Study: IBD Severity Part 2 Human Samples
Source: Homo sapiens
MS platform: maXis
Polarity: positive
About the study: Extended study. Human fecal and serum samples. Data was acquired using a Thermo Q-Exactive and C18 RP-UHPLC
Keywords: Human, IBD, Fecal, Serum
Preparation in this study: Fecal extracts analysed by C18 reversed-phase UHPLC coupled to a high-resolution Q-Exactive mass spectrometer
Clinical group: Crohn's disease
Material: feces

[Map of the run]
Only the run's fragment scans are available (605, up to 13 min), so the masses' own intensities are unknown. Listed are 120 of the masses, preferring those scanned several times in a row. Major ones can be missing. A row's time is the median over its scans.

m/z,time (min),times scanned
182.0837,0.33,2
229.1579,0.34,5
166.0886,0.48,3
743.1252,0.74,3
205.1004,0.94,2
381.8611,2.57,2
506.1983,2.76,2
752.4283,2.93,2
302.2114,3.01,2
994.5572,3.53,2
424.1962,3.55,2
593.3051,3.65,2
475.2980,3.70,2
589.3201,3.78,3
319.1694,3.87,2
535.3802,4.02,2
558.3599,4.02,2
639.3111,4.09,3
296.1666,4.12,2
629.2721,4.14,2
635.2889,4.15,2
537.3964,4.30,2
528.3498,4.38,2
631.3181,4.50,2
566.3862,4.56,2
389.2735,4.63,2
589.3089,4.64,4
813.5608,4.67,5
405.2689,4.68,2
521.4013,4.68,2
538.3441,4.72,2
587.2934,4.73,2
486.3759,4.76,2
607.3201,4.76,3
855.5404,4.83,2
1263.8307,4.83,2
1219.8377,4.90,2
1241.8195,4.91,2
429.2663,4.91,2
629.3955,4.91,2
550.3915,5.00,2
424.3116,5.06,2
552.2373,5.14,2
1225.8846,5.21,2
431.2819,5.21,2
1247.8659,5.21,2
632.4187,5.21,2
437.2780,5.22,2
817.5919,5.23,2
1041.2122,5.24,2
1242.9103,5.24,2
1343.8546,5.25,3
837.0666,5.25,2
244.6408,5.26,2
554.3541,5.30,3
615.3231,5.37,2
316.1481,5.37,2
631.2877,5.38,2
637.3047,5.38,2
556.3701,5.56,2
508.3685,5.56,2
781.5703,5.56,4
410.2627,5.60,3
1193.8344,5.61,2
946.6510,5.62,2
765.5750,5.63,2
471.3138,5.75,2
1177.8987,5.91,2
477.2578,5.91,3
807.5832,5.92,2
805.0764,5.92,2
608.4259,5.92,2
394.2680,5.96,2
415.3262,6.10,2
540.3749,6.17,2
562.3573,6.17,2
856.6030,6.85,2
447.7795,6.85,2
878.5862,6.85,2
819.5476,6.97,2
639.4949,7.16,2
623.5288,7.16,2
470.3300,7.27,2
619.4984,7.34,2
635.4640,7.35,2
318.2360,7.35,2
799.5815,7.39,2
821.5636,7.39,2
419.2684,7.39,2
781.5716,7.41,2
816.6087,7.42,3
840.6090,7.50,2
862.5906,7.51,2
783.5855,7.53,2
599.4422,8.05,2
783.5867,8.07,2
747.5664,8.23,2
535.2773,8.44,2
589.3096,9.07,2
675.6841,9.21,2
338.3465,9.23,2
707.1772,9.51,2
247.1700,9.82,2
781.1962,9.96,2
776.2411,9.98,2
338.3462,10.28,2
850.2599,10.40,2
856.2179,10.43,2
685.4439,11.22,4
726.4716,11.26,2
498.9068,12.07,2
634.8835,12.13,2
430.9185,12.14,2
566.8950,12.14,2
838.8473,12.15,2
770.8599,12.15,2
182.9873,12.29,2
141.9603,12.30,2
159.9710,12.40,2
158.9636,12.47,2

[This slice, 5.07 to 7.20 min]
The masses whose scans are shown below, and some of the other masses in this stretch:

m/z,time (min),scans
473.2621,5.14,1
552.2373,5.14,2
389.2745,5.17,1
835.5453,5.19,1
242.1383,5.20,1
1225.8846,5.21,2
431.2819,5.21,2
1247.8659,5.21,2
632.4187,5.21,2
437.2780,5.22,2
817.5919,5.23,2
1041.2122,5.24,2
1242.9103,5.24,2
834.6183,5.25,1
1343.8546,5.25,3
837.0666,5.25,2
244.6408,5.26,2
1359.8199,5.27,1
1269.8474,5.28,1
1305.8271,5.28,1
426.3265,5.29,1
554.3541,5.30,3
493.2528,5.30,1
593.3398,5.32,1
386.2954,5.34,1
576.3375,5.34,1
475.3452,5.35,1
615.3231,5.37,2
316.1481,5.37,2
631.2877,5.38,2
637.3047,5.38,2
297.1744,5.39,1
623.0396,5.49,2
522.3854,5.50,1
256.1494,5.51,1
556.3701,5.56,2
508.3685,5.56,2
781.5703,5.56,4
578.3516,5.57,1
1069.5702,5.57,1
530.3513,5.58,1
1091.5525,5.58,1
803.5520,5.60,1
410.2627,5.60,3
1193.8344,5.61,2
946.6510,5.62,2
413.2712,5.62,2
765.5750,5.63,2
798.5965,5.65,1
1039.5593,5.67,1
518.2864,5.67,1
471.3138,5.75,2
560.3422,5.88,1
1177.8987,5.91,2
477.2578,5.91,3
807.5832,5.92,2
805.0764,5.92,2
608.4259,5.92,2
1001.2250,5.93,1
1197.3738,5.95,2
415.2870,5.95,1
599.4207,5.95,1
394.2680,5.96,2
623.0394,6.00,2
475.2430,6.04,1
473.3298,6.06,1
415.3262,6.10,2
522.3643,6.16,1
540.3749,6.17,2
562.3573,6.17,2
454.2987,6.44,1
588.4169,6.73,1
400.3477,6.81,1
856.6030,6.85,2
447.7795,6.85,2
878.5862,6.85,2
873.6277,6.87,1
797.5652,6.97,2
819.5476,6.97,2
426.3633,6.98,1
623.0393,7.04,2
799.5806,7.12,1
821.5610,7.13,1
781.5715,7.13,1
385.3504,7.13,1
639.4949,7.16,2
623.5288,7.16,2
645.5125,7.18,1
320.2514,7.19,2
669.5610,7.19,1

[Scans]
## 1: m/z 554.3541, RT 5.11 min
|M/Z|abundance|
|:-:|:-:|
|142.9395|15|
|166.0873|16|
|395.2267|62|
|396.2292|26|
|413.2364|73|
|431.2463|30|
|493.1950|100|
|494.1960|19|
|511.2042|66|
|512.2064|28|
Tentative composition C33H48NO6+. This scan alone may not settle the call. Some main peaks are unassigned, so the spectrum may be mixed.

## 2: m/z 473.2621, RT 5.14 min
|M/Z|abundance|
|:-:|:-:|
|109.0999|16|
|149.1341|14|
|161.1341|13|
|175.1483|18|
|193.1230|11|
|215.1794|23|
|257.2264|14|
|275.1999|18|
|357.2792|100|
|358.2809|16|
Likely Ursodeoxycholic acid 3-sulfate, CC(CCC(=O)O)C1CCC2C3C(O)CC4CC(OS(=O)(=O)O)CCC4(C)C3CCC12C or a close isomer (C24H40O7S, [M+H]+).
Assigned peaks:
  m/z 109.0999 C8H13+
  m/z 161.1341 C9H21S+
  m/z 175.1483 C13H19+
  m/z 357.2792 C21H41O2S+ (C3O5 lost)

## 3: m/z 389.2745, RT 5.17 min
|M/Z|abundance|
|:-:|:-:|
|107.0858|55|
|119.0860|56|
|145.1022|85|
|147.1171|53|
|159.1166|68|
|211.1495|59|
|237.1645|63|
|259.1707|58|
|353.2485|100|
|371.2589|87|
[M+H-H2O]+ of C24H38O5; a weak lead is 7-Ketodeoxycholic acid, CC(CCC(=O)O)C1CCC2C3C(=O)CC4CC(O)CCC4(C)C3CC(O)C12C or something close to it. This scan alone may not settle the call.
Ranked candidates:
  7-Ketodeoxycholic acid, CC(CCC(=O)O)C1CCC2C3C(=O)CC4CC(O)CCC4(C)C3CC(O)C12C as [M+H-H2O]+ 18%
  CC(CCC(=O)O)C1CCC2C3=CCC4CC(O)CCC4(C)C3=CC(O)C21C as [M+H]+ 4%
  other 78%
Assigned peaks:
  m/z 107.0858 C8H11+
  m/z 119.0860 C9H11+
  m/z 145.1022 C11H13+
  m/z 147.1171 C11H15+
  m/z 159.1166 C12H15+
  m/z 211.1495 C16H19+ (C8H18O4 lost)
  m/z 259.1707 C17H23O2+ (C7H14O2 lost)
  m/z 353.2485 C24H33O2+ (2 H2O lost)
  m/z 371.2589 C24H35O3+ (H2O lost)

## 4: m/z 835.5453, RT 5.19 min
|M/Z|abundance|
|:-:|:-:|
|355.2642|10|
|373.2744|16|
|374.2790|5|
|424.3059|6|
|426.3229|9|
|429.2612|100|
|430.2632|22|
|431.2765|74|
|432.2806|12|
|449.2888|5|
Comes out with scan 3, and the two masses fit one molecule, C24H38O5, as [M+H-H2O]+ there and [2M+Na]+ here. So this ion is probably C48H76NaO10+.
Assigned peaks:
  m/z 355.2642 C24H35O2+
  m/z 373.2744 C24H37O3+

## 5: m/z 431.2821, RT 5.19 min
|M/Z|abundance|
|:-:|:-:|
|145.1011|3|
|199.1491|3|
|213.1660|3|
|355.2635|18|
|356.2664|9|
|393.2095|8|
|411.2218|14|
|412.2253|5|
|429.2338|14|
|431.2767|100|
The ion is C24H40NaO5+. This scan alone may not settle the call.

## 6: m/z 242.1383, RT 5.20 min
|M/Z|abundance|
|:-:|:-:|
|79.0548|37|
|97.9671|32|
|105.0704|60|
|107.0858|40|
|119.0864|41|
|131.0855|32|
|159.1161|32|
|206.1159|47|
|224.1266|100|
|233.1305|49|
Tentative composition C12H20NO4+.
Assigned peaks:
  m/z 79.0548 C6H7+ (C6H13NO4 lost)
  m/z 105.0704 C8H9+ (C4H11NO4 lost)
  m/z 107.0858 C8H11+ (C4H9NO4 lost)
  m/z 119.0864 C9H11+ (C3H9NO4 lost)
  m/z 131.0855 C10H11+
  m/z 206.1159 C12H16NO2+ (2 H2O lost)
  m/z 224.1266 C12H18NO3+ (H2O lost)

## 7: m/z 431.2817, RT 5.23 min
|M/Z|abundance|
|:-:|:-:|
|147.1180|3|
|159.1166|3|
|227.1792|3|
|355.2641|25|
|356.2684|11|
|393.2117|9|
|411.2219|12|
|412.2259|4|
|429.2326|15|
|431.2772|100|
The ion is C24H40NaO5+. This scan alone may not settle the call.

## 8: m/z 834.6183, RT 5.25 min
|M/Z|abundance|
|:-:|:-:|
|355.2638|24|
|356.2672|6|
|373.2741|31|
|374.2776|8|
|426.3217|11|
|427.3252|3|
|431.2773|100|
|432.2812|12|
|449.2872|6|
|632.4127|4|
Tentative composition C48H84NO10+. This scan alone may not settle the call.
Assigned peaks:
  m/z 355.2638 C24H35O2+
  m/z 373.2741 C24H37O3+
  m/z 426.3217 C24H44NO5+
  m/z 431.2773 C26H39O5+
  m/z 449.2872 C26H41O6+

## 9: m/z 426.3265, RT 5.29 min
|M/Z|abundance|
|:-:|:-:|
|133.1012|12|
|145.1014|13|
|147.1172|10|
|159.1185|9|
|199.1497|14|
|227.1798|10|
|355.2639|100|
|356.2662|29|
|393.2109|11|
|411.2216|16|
[M+NH4]+ of C24H40O5: cholic acid, CC(CCC(=O)O)C1CCC2C3C(O)CC4CC(O)CCC4(C)C3CC(O)C12C, or an isomer much like it.
Ranked candidates for C24H40O5 [M+NH4]+:
  cholic acid, CC(CCC(=O)O)C1CCC2C3C(O)CC4CC(O)CCC4(C)C3CC(O)C12C 42%
  CC(CCC(=O)O)C1C(O)CC2C3C(O)CC4CCCCC4(C)C3CC(O)C21C 6%
  CC(CCC(=O)O)C1CC(O)C2C3CCC4CC(O)CCC4(C)C3C(O)CC12C 6%
  avicholic acid, CC(CCC(=O)O)C1C(O)CC2C3C(O)CC4CC(O)CCC4(C)C3CCC21C 5%
  CC(CCC(=O)O)C1CCC2C3C(O)CC4CC(O)CCC4(C)C3C(O)CC12C 3%
  other 38%
Assigned peaks:
  m/z 133.1012 C10H13+
  m/z 145.1014 C11H13+
  m/z 147.1172 C11H15+
  m/z 227.1798 C17H23+
  m/z 355.2639 C24H35O2+

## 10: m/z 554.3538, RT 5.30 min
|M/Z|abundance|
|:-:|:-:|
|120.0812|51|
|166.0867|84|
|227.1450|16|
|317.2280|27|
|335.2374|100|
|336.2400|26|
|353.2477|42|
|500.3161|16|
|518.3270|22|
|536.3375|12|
Likely formula C33H47NO6 ([M+H]+, ion C33H48NO6+). Likely class: Steroids and steroid derivatives.
Ranked candidates for C33H47NO6 [M+H]+:
  CC(CCC(=O)NC(Cc1ccccc1)C(=O)O)C1CCC2C3C(=O)CC4CC(O)CCC4(C)C3CC(O)C12C (in silico) 20%
  other 80%
Assigned peaks:
  m/z 120.0812 C8H10N+
  m/z 166.0867 C9H12NO2+
  m/z 353.2477 C24H33O2+
  m/z 500.3161 C33H42NO3+ (3 H2O lost)
  m/z 518.3270 C33H44NO4+ (2 H2O lost)
  m/z 536.3375 C33H46NO5+ (H2O lost)

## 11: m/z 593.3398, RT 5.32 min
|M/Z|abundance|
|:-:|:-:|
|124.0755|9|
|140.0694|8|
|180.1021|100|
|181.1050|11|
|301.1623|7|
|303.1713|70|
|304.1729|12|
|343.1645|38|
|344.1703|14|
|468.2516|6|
Tentative composition C33H45N4O6+. This scan alone may not settle the call.
Ranked candidates for C33H44N4O6 [M+H]+:
  Urobilinogen, CCC1=C(C)C(Cc2[nH]c(Cc3[nH]c(CC4NC(=O)C(C)=C4CC)c(C)c3CCC(=O)O)c(CCC(=O)O)c2C)NC1=O 30%
  CCC1=C(C)C(Cc2[nH]c(Cc3[nH]c(CC4NC(=O)C(CC)=C4C)c(C)c3CCC(=O)O)c(CCC(=O)O)c2C)NC1=O 3%
  other 67%
Assigned peaks:
  m/z 124.0755 C7H10NO+
  m/z 140.0694 C7H10NO2+
  m/z 180.1021 C10H14NO2+

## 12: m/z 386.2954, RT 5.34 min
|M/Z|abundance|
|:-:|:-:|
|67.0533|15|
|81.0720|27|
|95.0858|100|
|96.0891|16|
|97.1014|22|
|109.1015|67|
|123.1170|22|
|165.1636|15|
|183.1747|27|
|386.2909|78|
Likely formula C21H39NO5 ([M+H]+, ion C21H40NO5+).
Assigned peaks:
  m/z 67.0533 C5H7+
  m/z 95.0858 C7H11+
  m/z 97.1014 C7H13+
  m/z 109.1015 C8H13+
  m/z 123.1170 C9H15+
  m/z 165.1636 C12H21+
  m/z 183.1747 C12H23O+
  m/z 386.2909 C21H40NO5+ (precursor)

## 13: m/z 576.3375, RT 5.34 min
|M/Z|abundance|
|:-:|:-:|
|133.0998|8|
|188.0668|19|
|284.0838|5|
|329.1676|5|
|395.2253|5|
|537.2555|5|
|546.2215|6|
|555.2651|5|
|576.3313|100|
Elutes with scan 10, and together they fit one molecule, C33H47NO6, as [M+H]+ there and [M+Na]+ here. The ion is then C33H47NNaO6+.
Assigned peaks:
  m/z 188.0668 C9H11NNaO2+
  m/z 329.1676 C18H26NaO4+
  m/z 576.3313 C33H47NNaO6+ (precursor)

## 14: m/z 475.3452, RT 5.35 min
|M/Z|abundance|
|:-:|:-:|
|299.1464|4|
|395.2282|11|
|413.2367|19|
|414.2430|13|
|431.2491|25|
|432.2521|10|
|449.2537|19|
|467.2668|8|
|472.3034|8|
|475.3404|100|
Tentative composition C27H48NaO5+. This ion alone may not settle the call.

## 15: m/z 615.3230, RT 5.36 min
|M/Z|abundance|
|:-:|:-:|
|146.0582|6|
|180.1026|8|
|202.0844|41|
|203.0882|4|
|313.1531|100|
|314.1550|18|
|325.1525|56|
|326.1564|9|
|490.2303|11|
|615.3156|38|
[M+Na]+ of C33H44N4O6; best candidate, uncertain: Urobilinogen, CCC1=C(C)C(Cc2[nH]c(Cc3[nH]c(CC4NC(=O)C(C)=C4CC)c(C)c3CCC(=O)O)c(CCC(=O)O)c2C)NC1=O. This scan alone may not settle the call.
Ranked candidates for C33H44N4O6 [M+Na]+:
  Urobilinogen, CCC1=C(C)C(Cc2[nH]c(Cc3[nH]c(CC4NC(=O)C(C)=C4CC)c(C)c3CCC(=O)O)c(CCC(=O)O)c2C)NC1=O 64%
  CCC1=C(C)C(Cc2[nH]c(Cc3[nH]c(CC4NC(=O)C(CC)=C4C)c(C)c3CCC(=O)O)c(CCC(=O)O)c2C)NC1=O 6%
  other 30%
Assigned peaks:
  m/z 180.1026 C10H14NO2+
  m/z 615.3156 C33H44N4NaO6+ (precursor)

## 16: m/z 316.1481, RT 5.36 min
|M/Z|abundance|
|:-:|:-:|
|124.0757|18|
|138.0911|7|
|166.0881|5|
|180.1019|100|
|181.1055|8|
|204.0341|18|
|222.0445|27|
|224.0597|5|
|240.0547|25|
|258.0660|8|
Reads as calcium adduct ion (CaC13H26NO5+).

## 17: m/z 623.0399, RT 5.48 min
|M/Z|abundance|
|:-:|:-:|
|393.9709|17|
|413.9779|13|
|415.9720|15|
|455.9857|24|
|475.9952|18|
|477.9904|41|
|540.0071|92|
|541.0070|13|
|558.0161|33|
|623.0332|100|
Reads as inorganic or metal-containing ion. This scan alone may not settle the call.

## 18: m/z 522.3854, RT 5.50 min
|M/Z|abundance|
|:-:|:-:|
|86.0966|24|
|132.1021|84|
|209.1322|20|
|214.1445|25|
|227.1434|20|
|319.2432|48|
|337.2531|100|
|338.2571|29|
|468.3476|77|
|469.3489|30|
[M+H]+ of C30H51NO6: Leucocholic acid, CC(C)CC(NC(=O)CCC(C)C1CCC2C3C(O)CC4CC(O)CCC4(C)C3CC(O)C12C)C(=O)O, or an isomer much like it.
Assigned peaks:
  m/z 86.0966 C5H12N+
  m/z 132.1021 C6H14NO2+
  m/z 209.1322 C16H17+
  m/z 214.1445 C11H20NO3+
  m/z 227.1434 C16H19O+
  m/z 319.2432 C17H35O5+
  m/z 337.2531 C17H37O6+ (C13H15N lost)
  m/z 468.3476 C30H46NO3+ (3 H2O lost)

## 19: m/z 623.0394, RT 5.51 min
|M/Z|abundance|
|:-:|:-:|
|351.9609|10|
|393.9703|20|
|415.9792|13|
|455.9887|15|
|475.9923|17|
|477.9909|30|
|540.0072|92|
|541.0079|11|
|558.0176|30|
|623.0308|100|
Reads as inorganic or metal-containing ion. This scan alone may not settle the call.

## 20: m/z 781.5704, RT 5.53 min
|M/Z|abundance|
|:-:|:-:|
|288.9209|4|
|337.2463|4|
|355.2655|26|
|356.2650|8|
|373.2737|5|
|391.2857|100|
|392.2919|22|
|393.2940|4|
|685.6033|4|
Tentative composition C48H77O8+. This scan alone may not settle the call.
Assigned peaks:
  m/z 355.2655 C24H35O2+
  m/z 373.2737 C24H37O3+
  m/z 391.2857 C24H39O4+

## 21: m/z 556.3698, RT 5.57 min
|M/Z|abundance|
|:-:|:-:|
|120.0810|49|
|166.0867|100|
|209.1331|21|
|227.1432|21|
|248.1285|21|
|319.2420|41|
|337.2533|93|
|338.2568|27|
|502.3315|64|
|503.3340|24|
Likely Phe-CA, CC(CCC(=O)NC(Cc1ccccc1)C(=O)O)C1CCC2C3C(O)CC4CC(O)CCC4(C)C3CC(O)C12C (C33H49NO6, [M+H]+).
Ranked candidates for C33H49NO6 [M+H]+:
  Phe-CA, CC(CCC(=O)NC(Cc1ccccc1)C(=O)O)C1CCC2C3C(O)CC4CC(O)CCC4(C)C3CC(O)C12C 80%
  other 20%
Assigned peaks:
  m/z 120.0810 C8H10N+ phenylalanine immonium
  m/z 166.0867 C9H12NO2+ (piece *NC(Cc1ccccc1)C(=O)O)
  m/z 209.1331 C16H17+
  m/z 227.1432 C16H19O+
  m/z 248.1285 C14H18NO3+ (piece *C(C)CCC(=O)NC(Cc1ccccc1)C(=O)O)
  m/z 319.2420 C24H31+
  m/z 502.3315 C33H44NO3+ (3 H2O lost)

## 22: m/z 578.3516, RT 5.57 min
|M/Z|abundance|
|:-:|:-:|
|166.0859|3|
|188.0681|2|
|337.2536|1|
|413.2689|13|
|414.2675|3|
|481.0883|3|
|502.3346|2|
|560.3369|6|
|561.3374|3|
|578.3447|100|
Comes out with scan 21, and the two masses fit one molecule, C33H49NO6, as [M+H]+ there and [M+Na]+ here. Likely Phe-CA, CC(CCC(=O)NC(Cc1ccccc1)C(=O)O)C1CCC2C3C(O)CC4CC(O)CCC4(C)C3CC(O)C12C or a close isomer (C33H49NO6, [M+Na]+). This scan alone may not settle the call.
Ranked candidates for C33H49NO6 [M+Na]+:
  Phe-CA, CC(CCC(=O)NC(Cc1ccccc1)C(=O)O)C1CCC2C3C(O)CC4CC(O)CCC4(C)C3CC(O)C12C 22%
  other 78%
Assigned peaks:
  m/z 166.0859 C9H12NO2+
  m/z 502.3346 C33H44NO3+
  m/z 560.3369 C33H47NNaO5+ (H2O lost)
  m/z 578.3447 C33H49NNaO6+ (precursor)

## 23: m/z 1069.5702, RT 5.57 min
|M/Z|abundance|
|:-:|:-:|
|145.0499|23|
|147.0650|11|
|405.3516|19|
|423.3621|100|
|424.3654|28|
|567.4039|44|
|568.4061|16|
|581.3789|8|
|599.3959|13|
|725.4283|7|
[M+H]+ of C54H84O21; a weak lead is Soyasaponin bg, CC1=C(O)C(=O)CC(OC2CC(C)(C)CC3C4=CCC5C6(C)CCC(OC7OC(C(=O)O)C(O)C(O)C7OC7OC(CO)C(O)C(O)C7OC7OC(C)C(O)C(O)C7O)C(C)(CO)C6CCC5(C)C4(C)CCC23C)O1 or something close to it. This scan alone may not settle the call.
Assigned peaks:
  m/z 145.0499 C6H9O4+
  m/z 147.0650 C6H11O4+
  m/z 423.3621 C30H47O+

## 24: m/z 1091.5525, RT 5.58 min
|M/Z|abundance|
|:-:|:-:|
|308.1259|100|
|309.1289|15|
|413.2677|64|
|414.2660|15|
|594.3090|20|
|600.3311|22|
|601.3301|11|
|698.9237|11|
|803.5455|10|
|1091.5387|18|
Comes out with scan 23, and the two masses fit one molecule, C54H84O21, as [M+H]+ there and [M+Na]+ here. Likely Soyasaponin bg, CC1=C(O)C(=O)CC(OC2CC(C)(C)CC3C4=CCC5C6(C)CCC(OC7OC(C(=O)O)C(O)C(O)C7OC7OC(CO)C(O)C(O)C7OC7OC(C)C(O)C(O)C7O)C(C)(CO)C6CCC5(C)C4(C)CCC23C)O1 or a close isomer (C54H84O21, [M+Na]+). This ion alone may not settle the call.

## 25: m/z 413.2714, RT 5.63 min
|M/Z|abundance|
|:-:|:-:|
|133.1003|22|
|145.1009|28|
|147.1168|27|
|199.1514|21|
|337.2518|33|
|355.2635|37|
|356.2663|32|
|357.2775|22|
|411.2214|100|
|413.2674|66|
Likely formula C24H38O4 ([M+Na]+, ion C24H38NaO4+). This scan alone may not settle the call.
Ranked candidates for C24H38O4 [M+Na]+:
  12-Ketolithocholic acid, CC(CCC(=O)O)C1CCC2C3CCC4CC(O)CCC4(C)C3CC(=O)C12C 15%
  Apocholic acid, CC(CCC(=O)O)C1CCC2=C3CCC4CC(O)CCC4(C)C3CC(O)C21C 5%
  CC(CCC(=O)O)C1CCC2C3CC(=O)C4CC(O)CCC4(C)C3CCC12C 3%
  3beta,12alpha-Dihydroxychol-5-en-24-oic Acid, CC(CCC(=O)O)C1CCC2C3CC=C4CC(O)CCC4(C)C3CC(O)C12C 3%
  other 74%
Assigned peaks:
  m/z 133.1003 C10H13+
  m/z 145.1009 C11H13+
  m/z 147.1168 C11H15+
  m/z 355.2635 C24H35O2+
  m/z 413.2674 C24H38NaO4+ (precursor)

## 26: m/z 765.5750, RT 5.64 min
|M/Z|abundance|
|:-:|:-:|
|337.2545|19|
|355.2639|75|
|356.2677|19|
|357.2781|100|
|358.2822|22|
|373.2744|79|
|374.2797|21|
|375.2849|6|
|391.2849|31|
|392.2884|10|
Tentative composition C48H77O7+. This scan alone may not settle the call.
Ranked candidates:
  CC(CCC(=O)OC1CCC2(C)C(C1)CC(O)C1C2CCC2(C)C(C(C)CCC(=O)O)CCC12)C1CCC2C3C(=O)CC4CC(O)CCC4(C)C3CCC12C as [M+H]+ 17%
  CC(CCC(=O)O)C1CCC2C3C(O)CC4CC(OC(=O)CCC(C)C5CCC6C7C(O)CC8CC(O)CCC8(C)C7CC(O)C56C)CCC4(C)C3CCC12C as [M+H-H2O]+ 6%
  CC(CCC(=O)OC1CCC2(C)C(CCC3C2CC(O)C2(C)C(C(C)CCC(=O)O)CCC32)C1)C1CCC2C3CCC4CC(O)CCC4(C)C3CC(=O)C12C as [M+H]+ 3%
  other 74%
Assigned peaks:
  m/z 355.2639 C24H35O2+
  m/z 357.2781 C24H37O2+
  m/z 373.2744 C24H37O3+
  m/z 391.2849 C24H39O4+

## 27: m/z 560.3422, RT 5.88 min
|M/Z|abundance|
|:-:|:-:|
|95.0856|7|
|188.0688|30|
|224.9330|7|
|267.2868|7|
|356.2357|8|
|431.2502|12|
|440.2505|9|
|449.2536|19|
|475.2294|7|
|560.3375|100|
Tentative composition C33H47NNaO5+. This ion alone may not settle the call.
Assigned peaks:
  m/z 95.0856 C7H11+
  m/z 431.2502 C27H36NaO3+ (C6H11NO2 lost)
  m/z 560.3375 C33H47NNaO5+ (precursor)

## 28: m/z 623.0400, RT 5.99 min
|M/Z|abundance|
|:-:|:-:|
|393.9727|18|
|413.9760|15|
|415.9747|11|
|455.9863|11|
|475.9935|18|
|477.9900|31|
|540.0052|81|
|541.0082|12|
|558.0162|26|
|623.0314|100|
Reads as inorganic or metal-containing ion. This scan alone may not settle the call.

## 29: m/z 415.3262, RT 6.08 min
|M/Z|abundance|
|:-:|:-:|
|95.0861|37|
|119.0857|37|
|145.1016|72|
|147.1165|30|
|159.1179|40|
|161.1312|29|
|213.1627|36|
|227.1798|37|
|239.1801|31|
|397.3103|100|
Likely trihydroxycholestanoic acid, CC(CCCC(C)C1CCC2C3C(O)CC4CC(O)CCC4(C)C3CC(O)C12C)C(=O)O or a close isomer (C27H46O5, [M+H-2H2O]+).
Ranked candidates for C27H46O5 [M+H-2H2O]+:
  trihydroxycholestanoic acid, CC(CCCC(C)C1CCC2C3C(O)CC4CC(O)CCC4(C)C3CC(O)C12C)C(=O)O 21%
  CC(CCCC(C)C1CC(O)C2C3C(O)CC4CC(O)CCC4(C)C3CCC12C)C(=O)O 6%
  CCC1C(O)C2C(CC(O)C3(C)C(C(C)CC(C)C(=O)O)CCC23)C2(C)CCC(O)CC12 4%
  other 69%
Assigned peaks:
  m/z 95.0861 C7H11+
  m/z 119.0857 C9H11+
  m/z 145.1016 C11H13+
  m/z 147.1165 C11H15+
  m/z 161.1312 C12H17+
  m/z 213.1627 C16H21+
  m/z 227.1798 C17H23+ (C10H20O3 lost)
  m/z 239.1801 C18H23+ (C9H20O3 lost)
  m/z 397.3103 C27H41O2+ (H2O lost)

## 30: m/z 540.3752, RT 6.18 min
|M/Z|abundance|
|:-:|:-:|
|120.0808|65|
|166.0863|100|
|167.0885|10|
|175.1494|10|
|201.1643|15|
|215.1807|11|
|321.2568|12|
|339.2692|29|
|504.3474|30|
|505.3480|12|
Likely Phe-DCA, CC(CCC(=O)NC(Cc1ccccc1)C(=O)O)C1CCC2C3CCC4CC(O)CCC4(C)C3CC(O)C12C (C33H49NO5, [M+H]+). Likely class: Steroids and steroid derivatives.
Ranked candidates for C33H49NO5 [M+H]+:
  Phe-DCA, CC(CCC(=O)NC(Cc1ccccc1)C(=O)O)C1CCC2C3CCC4CC(O)CCC4(C)C3CC(O)C12C 71%
  Phenylalanine conjugated chenodeoxycholic acid, CC(CCC(=O)NC(Cc1ccccc1)C(=O)O)C1CCC2C3C(O)CC4CC(O)CCC4(C)C3CCC12C 4%
  other 25%
Assigned peaks:
  m/z 120.0808 C8H10N+ phenylalanine immonium
  m/z 166.0863 C9H12NO2+ (piece *NC(Cc1ccccc1)C(=O)O)
  m/z 201.1643 C15H21+
  m/z 215.1807 C16H23+
  m/z 321.2568 C24H33+
  m/z 339.2692 C24H35O+
  m/z 504.3474 C33H46NO3+ (2 H2O lost)

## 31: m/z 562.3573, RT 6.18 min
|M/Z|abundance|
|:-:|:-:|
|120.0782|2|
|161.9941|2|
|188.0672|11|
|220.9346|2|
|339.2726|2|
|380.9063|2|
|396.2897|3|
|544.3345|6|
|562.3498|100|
Elutes with scan 30, and the two masses fit one molecule, C33H49NO5, as [M+H]+ there and [M+Na]+ here. Without that clue: [M+Na]+ of C33H49NO5; a weak lead is Phenylalanine conjugated chenodeoxycholic acid, CC(CCC(=O)NC(Cc1ccccc1)C(=O)O)C1CCC2C3C(O)CC4CC(O)CCC4(C)C3CCC12C or something close to it. This scan alone may not settle the call.
Assigned peaks:
  m/z 120.0782 C6H11NNa+
  m/z 188.0672 C9H11NNaO2+
  m/z 544.3345 C33H47NNaO4+ (H2O lost)
  m/z 562.3498 C33H49NNaO5+ (precursor)

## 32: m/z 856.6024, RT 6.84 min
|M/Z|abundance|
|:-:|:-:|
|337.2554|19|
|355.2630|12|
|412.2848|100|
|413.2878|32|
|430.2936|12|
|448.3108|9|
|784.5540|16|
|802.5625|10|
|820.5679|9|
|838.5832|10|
[M+H]+ of C50H81NO10; a weak lead is CC(CCC(=O)OC1CCC2(C)C(C1)CC(O)C1C2CC(O)C2(C)C(C(C)CCC(=O)NCC(=O)O)CCC12)C1CCC2C3C(O)CC4CC(O)CCC4(C)C3CC(O)C12C or something close to it.
Ranked candidates for C50H81NO10 [M+H]+:
  CC(CCC(=O)OC1CCC2(C)C(C1)CC(O)C1C2CC(O)C2(C)C(C(C)CCC(=O)NCC(=O)O)CCC12)C1CCC2C3C(O)CC4CC(O)CCC4(C)C3CC(O)C12C 31%
  CC(CCC(=O)NCC(=O)OC1CCC2(C)C(C1)CC(O)C1C2CC(O)C2(C)C(C(C)CCC(=O)O)CCC12)C1CCC2C3C(O)CC4CC(O)CCC4(C)C3CC(O)C12C 27%
  other 42%
Assigned peaks:
  m/z 337.2554 C17H37O6+
  m/z 355.2630 C24H35O2+
  m/z 430.2936 C26H40NO4+
  m/z 784.5540 C50H74NO6+
  m/z 802.5625 C50H76NO7+ (3 H2O lost)
  m/z 820.5679 C50H78NO8+ (2 H2O lost)
  m/z 838.5832 C50H80NO9+ (H2O lost)

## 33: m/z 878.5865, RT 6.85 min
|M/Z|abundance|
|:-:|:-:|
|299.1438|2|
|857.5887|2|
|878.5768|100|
Appears at about the same time as scan 32, and together they fit one molecule, C50H81NO10, as [M+H]+ there and [M+Na]+ here. That would make the ion C50H81NNaO10+.

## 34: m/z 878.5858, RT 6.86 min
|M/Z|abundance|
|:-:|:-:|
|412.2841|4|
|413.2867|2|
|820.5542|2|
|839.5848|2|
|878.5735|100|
Appears at about the same time as scan 32, and together they fit one molecule, C50H81NO10, as [M+H]+ there and [M+Na]+ here. So this ion is probably C50H81NNaO10+.

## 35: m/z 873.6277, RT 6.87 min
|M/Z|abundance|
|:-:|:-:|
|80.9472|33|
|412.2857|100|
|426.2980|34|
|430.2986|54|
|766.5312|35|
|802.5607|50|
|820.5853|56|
Tentative composition C50H85N2O10+. This ion alone may not settle the call.
Assigned peaks:
  m/z 426.2980 C27H40NO3+
  m/z 802.5607 C50H76NO7+
  m/z 820.5853 C47H82NO10+ (C3H3N lost)

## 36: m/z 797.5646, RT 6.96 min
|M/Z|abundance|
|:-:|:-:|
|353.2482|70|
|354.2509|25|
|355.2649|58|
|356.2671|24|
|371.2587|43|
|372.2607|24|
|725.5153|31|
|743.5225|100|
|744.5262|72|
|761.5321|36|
Tentative composition C48H77O9+.
Ranked candidates for C48H76O9 [M+H]+:
  CC(CCC(=O)OC1CCC2(C)C(C1)CC(O)C1C2CC(O)C2(C)C(C(C)CCC(=O)O)CCC12)C1CCC2C3C(=O)CC4CC(O)CCC4(C)C3CC(O)C12C (in silico) 19%
  other 81%
Assigned peaks:
  m/z 355.2649 C24H35O2+
  m/z 371.2587 C24H35O3+
  m/z 725.5153 C48H69O5+
  m/z 743.5225 C48H71O6+ (3 H2O lost)
  m/z 761.5321 C48H73O7+ (2 H2O lost)

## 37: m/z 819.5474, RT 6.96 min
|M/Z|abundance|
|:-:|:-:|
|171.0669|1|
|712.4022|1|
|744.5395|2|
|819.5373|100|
Tentative composition C48H76NaO9+. This scan alone may not settle the call.

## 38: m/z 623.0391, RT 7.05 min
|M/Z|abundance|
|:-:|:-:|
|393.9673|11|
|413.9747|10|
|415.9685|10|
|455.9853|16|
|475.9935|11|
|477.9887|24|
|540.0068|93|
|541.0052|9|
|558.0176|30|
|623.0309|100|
Reads as inorganic or metal-containing ion. This scan alone may not settle the call.

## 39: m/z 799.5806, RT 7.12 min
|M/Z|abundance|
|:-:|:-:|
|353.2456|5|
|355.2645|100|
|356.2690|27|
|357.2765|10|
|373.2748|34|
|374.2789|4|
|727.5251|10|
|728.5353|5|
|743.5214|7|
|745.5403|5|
[M+H]+ of C48H78O9; a weak lead is CC(CCC(=O)OC1CCC2(C)C(C1)CC(O)C1C2CC(O)C2(C)C(C(C)CCC(=O)O)CCC12)C1CCC2C3C(O)CC4CC(O)CCC4(C)C3CC(O)C12C or something close to it.
Ranked candidates for C48H78O9 [M+H]+:
  CC(CCC(=O)OC1CCC2(C)C(C1)CC(O)C1C2CC(O)C2(C)C(C(C)CCC(=O)O)CCC12)C1CCC2C3C(O)CC4CC(O)CCC4(C)C3CC(O)C12C 38%
  CC(CCC(=O)OC(=O)CCC(C)C1CCC2C3C(O)CC4CC(O)CCC4(C)C3CC(O)C12C)C1CCC2C3C(O)CC4CC(O)CCC4(C)C3CC(O)C12C 32%
  other 30%
Assigned peaks:
  m/z 353.2456 C24H33O2+
  m/z 355.2645 C24H35O2+
  m/z 357.2765 C24H37O2+
  m/z 373.2748 C24H37O3+
  m/z 727.5251 C48H71O5+
  m/z 745.5403 C48H73O6+ (3 H2O lost)

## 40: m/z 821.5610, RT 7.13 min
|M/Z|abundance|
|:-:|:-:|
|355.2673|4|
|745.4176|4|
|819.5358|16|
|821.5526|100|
Elutes with scan 39, and the two masses fit one molecule, C48H78O9, as [M+H]+ there and [M+Na]+ here. That would make the ion C48H78NaO9+.

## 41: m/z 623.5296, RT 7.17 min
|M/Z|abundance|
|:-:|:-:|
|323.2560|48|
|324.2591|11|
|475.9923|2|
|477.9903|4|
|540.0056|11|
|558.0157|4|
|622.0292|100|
The ion is C36H72NaO6+. This scan alone may not settle the call. Some main peaks are unassigned, so the spectrum may be mixed.

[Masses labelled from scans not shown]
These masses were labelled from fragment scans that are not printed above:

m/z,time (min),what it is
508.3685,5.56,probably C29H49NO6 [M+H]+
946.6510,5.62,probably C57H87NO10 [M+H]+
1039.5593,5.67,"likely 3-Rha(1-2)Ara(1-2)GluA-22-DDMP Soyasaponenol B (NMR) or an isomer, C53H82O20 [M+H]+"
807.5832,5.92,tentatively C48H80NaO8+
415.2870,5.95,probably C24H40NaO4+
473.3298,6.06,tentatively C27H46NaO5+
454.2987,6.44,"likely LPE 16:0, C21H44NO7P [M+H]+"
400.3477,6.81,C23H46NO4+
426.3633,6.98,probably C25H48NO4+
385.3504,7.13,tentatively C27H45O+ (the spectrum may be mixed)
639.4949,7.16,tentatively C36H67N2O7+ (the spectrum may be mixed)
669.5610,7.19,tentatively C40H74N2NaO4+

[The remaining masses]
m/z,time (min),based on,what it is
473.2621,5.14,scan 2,"likely Ursodeoxycholic acid 3-sulfate or an isomer, C24H40O7S [M+H]+"
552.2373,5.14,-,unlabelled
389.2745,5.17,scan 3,"tentatively 7-Ketodeoxycholic acid or an isomer, C24H38O5 [M+H-H2O]+"
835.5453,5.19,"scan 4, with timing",probably [2M+Na]+ of the molecule that gives 389.2745 (tentatively 7-Ketodeoxycholic acid or an isomer)
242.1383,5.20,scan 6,tentatively C12H20NO4+
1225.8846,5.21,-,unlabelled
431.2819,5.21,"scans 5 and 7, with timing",probably [M+Na]+ of the molecule that gives 426.3265 (cholic acid or an isomer)
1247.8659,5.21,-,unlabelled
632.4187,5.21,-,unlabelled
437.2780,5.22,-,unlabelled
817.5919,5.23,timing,probably [2M+H]+ of the molecule that gives 426.3265 (cholic acid or an isomer)
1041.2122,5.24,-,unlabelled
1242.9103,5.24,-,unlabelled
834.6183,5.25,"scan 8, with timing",probably [2M+NH4]+ of the molecule that gives 426.3265 (cholic acid or an isomer)
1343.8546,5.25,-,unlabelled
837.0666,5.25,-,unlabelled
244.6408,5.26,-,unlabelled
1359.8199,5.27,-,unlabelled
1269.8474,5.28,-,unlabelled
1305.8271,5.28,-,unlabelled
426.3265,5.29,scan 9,"cholic acid or an isomer, C24H40O5 [M+NH4]+"
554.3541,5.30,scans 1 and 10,probably C33H47NO6 [M+H]+
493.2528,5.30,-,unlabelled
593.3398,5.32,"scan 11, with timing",probably [M+H]+ of the molecule that gives 615.3231 (tentatively Urobilinogen)
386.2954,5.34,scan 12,probably C21H39NO5 [M+H]+
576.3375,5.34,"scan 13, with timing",probably [M+Na]+ of the molecule that gives 554.3541 (C33H47NO6)
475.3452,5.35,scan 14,tentatively C27H48NaO5+
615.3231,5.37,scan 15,"tentatively Urobilinogen, C33H44N4O6 [M+Na]+"
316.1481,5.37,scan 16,probably a calcium adduct ion
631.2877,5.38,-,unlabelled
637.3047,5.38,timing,probably [M+2Na-H]+ of the molecule that gives 615.3231 (tentatively Urobilinogen)
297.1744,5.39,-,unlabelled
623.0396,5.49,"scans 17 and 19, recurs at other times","probably an inorganic or metal-containing ion (perhaps background, or a peak's tail)"
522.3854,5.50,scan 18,"Leucocholic acid or an isomer, C30H51NO6 [M+H]+"
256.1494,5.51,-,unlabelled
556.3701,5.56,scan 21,"likely Phe-CA, C33H49NO6 [M+H]+"
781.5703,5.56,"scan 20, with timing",probably [2M+H]+ of the molecule that gives 413.2712 (C24H38O4)
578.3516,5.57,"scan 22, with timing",probably [M+Na]+ of the molecule that gives 556.3701 (likely Phe-CA)
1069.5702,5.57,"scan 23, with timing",probably [M+H]+ of the molecule that gives 1091.5525 (likely Soyasaponin bg or an isomer)
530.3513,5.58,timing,probably [M+Na]+ of the molecule that gives 508.3685 (C29H49NO6)
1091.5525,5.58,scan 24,"likely Soyasaponin bg or an isomer, C54H84O21 [M+Na]+"
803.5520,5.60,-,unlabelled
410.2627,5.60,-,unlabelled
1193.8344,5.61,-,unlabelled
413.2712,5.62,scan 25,probably C24H38O4 [M+Na]+
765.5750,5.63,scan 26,tentatively C48H77O7+
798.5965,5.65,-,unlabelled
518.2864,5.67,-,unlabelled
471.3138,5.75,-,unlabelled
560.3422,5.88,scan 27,tentatively C33H47NNaO5+
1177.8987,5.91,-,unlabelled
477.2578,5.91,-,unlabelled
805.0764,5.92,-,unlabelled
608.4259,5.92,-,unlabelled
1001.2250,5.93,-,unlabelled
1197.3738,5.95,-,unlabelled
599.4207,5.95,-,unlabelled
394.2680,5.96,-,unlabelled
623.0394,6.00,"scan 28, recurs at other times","probably an inorganic or metal-containing ion (perhaps background, or a peak's tail)"
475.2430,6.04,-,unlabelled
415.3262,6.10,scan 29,"likely trihydroxycholestanoic acid or an isomer, C27H46O5 [M+H-2H2O]+"
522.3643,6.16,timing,probably [M+H-H2O]+ of the molecule that gives 540.3749 (likely Phe-DCA)
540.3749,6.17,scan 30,"likely Phe-DCA, C33H49NO5 [M+H]+"
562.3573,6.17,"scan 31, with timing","tentatively Phenylalanine conjugated chenodeoxycholic acid or an isomer, C33H49NO5 [M+Na]+, though it may just be [M+Na]+ of the molecule that gives 540.3749 (likely Phe-DCA)"
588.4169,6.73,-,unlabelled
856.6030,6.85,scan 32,"tentatively CC(CCC(=O)OC1CCC2(C)C(C1)CC(O)C1C2CC(O)C2(C)C(C(C)CCC(=O)NCC(=O)O)CCC12)C1CCC2C3C(O)CC4CC(O)CCC4(C)C3CC(O)C12C or an isomer, C50H81NO10 [M+H]+"
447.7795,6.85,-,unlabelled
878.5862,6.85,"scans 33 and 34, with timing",probably [M+Na]+ of the molecule that gives 856.6030 (C50H81NO10)
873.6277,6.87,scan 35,tentatively C50H85N2O10+
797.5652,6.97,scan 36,tentatively C48H77O9+
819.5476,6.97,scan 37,tentatively C48H76NaO9+
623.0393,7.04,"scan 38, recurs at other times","probably an inorganic or metal-containing ion (perhaps background, or a peak's tail)"
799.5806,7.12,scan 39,"tentatively CC(CCC(=O)OC1CCC2(C)C(C1)CC(O)C1C2CC(O)C2(C)C(C(C)CCC(=O)O)CCC12)C1CCC2C3C(O)CC4CC(O)CCC4(C)C3CC(O)C12C or an isomer, C48H78O9 [M+H]+"
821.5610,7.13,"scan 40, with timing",probably [M+Na]+ of the molecule that gives 799.5806 (C48H78O9)
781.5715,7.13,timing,probably [M+H-H2O]+ of the molecule that gives 799.5806 (C48H78O9)
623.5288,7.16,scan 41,probably C36H72NaO6+ (the spectrum may be mixed)
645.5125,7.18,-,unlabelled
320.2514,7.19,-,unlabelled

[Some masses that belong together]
- At 5.17 min, 2 masses probably come from one molecule, tentatively 7-Ketodeoxycholic acid or an isomer (C24H38O5): 389.2745 [M+H-H2O]+ and 835.5453 [2M+Na]+.
- At 5.29 min, 4 masses probably come from one molecule, cholic acid or an isomer (C24H40O5): 426.3265 [M+NH4]+, 431.2819 [M+Na]+, 817.5919 [2M+H]+ and 834.6183 [2M+NH4]+.
- At 5.30 min, 2 masses probably come from one molecule, C33H47NO6: 554.3541 [M+H]+ and 576.3375 [M+Na]+.
- At 5.37 min, 3 masses probably come from one molecule, tentatively Urobilinogen (C33H44N4O6): 615.3231 [M+Na]+, 593.3398 [M+H]+ and 637.3047 [M+2Na-H]+.
- At 5.56 min, 2 masses probably come from one molecule, likely Phe-CA (C33H49NO6): 556.3701 [M+H]+ and 578.3516 [M+Na]+.
- At 5.56 min, 2 masses probably come from one molecule, C29H49NO6: 508.3685 [M+H]+ and 530.3513 [M+Na]+.
- At 5.58 min, 2 masses probably come from one molecule, likely Soyasaponin bg or an isomer (C54H84O21): 1091.5525 [M+Na]+ and 1069.5702 [M+H]+.
- At 5.62 min, 2 masses probably come from one molecule, C24H38O4: 413.2712 [M+Na]+ and 781.5703 [2M+H]+.
- At 6.17 min, 2 masses probably come from one molecule, likely Phe-DCA (C33H49NO5): 540.3749 [M+H]+ and 522.3643 [M+H-H2O]+.
- At 6.85 min, 2 masses probably come from one molecule, tentatively CC(CCC(=O)OC1CCC2(C)C(C1)CC(O)C1C2CC(O)C2(C)C(C(C)CCC(=O)NCC(=O)O)CCC12)C1CCC2C3C(O)CC4CC(O)CCC4(C)C3CC(O)C12C or an isomer (C50H81NO10): 856.6030 [M+H]+ and 878.5862 [M+Na]+.
- At 7.12 min, 3 masses probably come from one molecule, tentatively CC(CCC(=O)OC1CCC2(C)C(C1)CC(O)C1C2CC(O)C2(C)C(C(C)CCC(=O)O)CCC12)C1CCC2C3C(O)CC4CC(O)CCC4(C)C3CC(O)C12C or an isomer (C48H78O9): 799.5806 [M+H]+, 821.5610 [M+Na]+ and 781.5715 [M+H-H2O]+.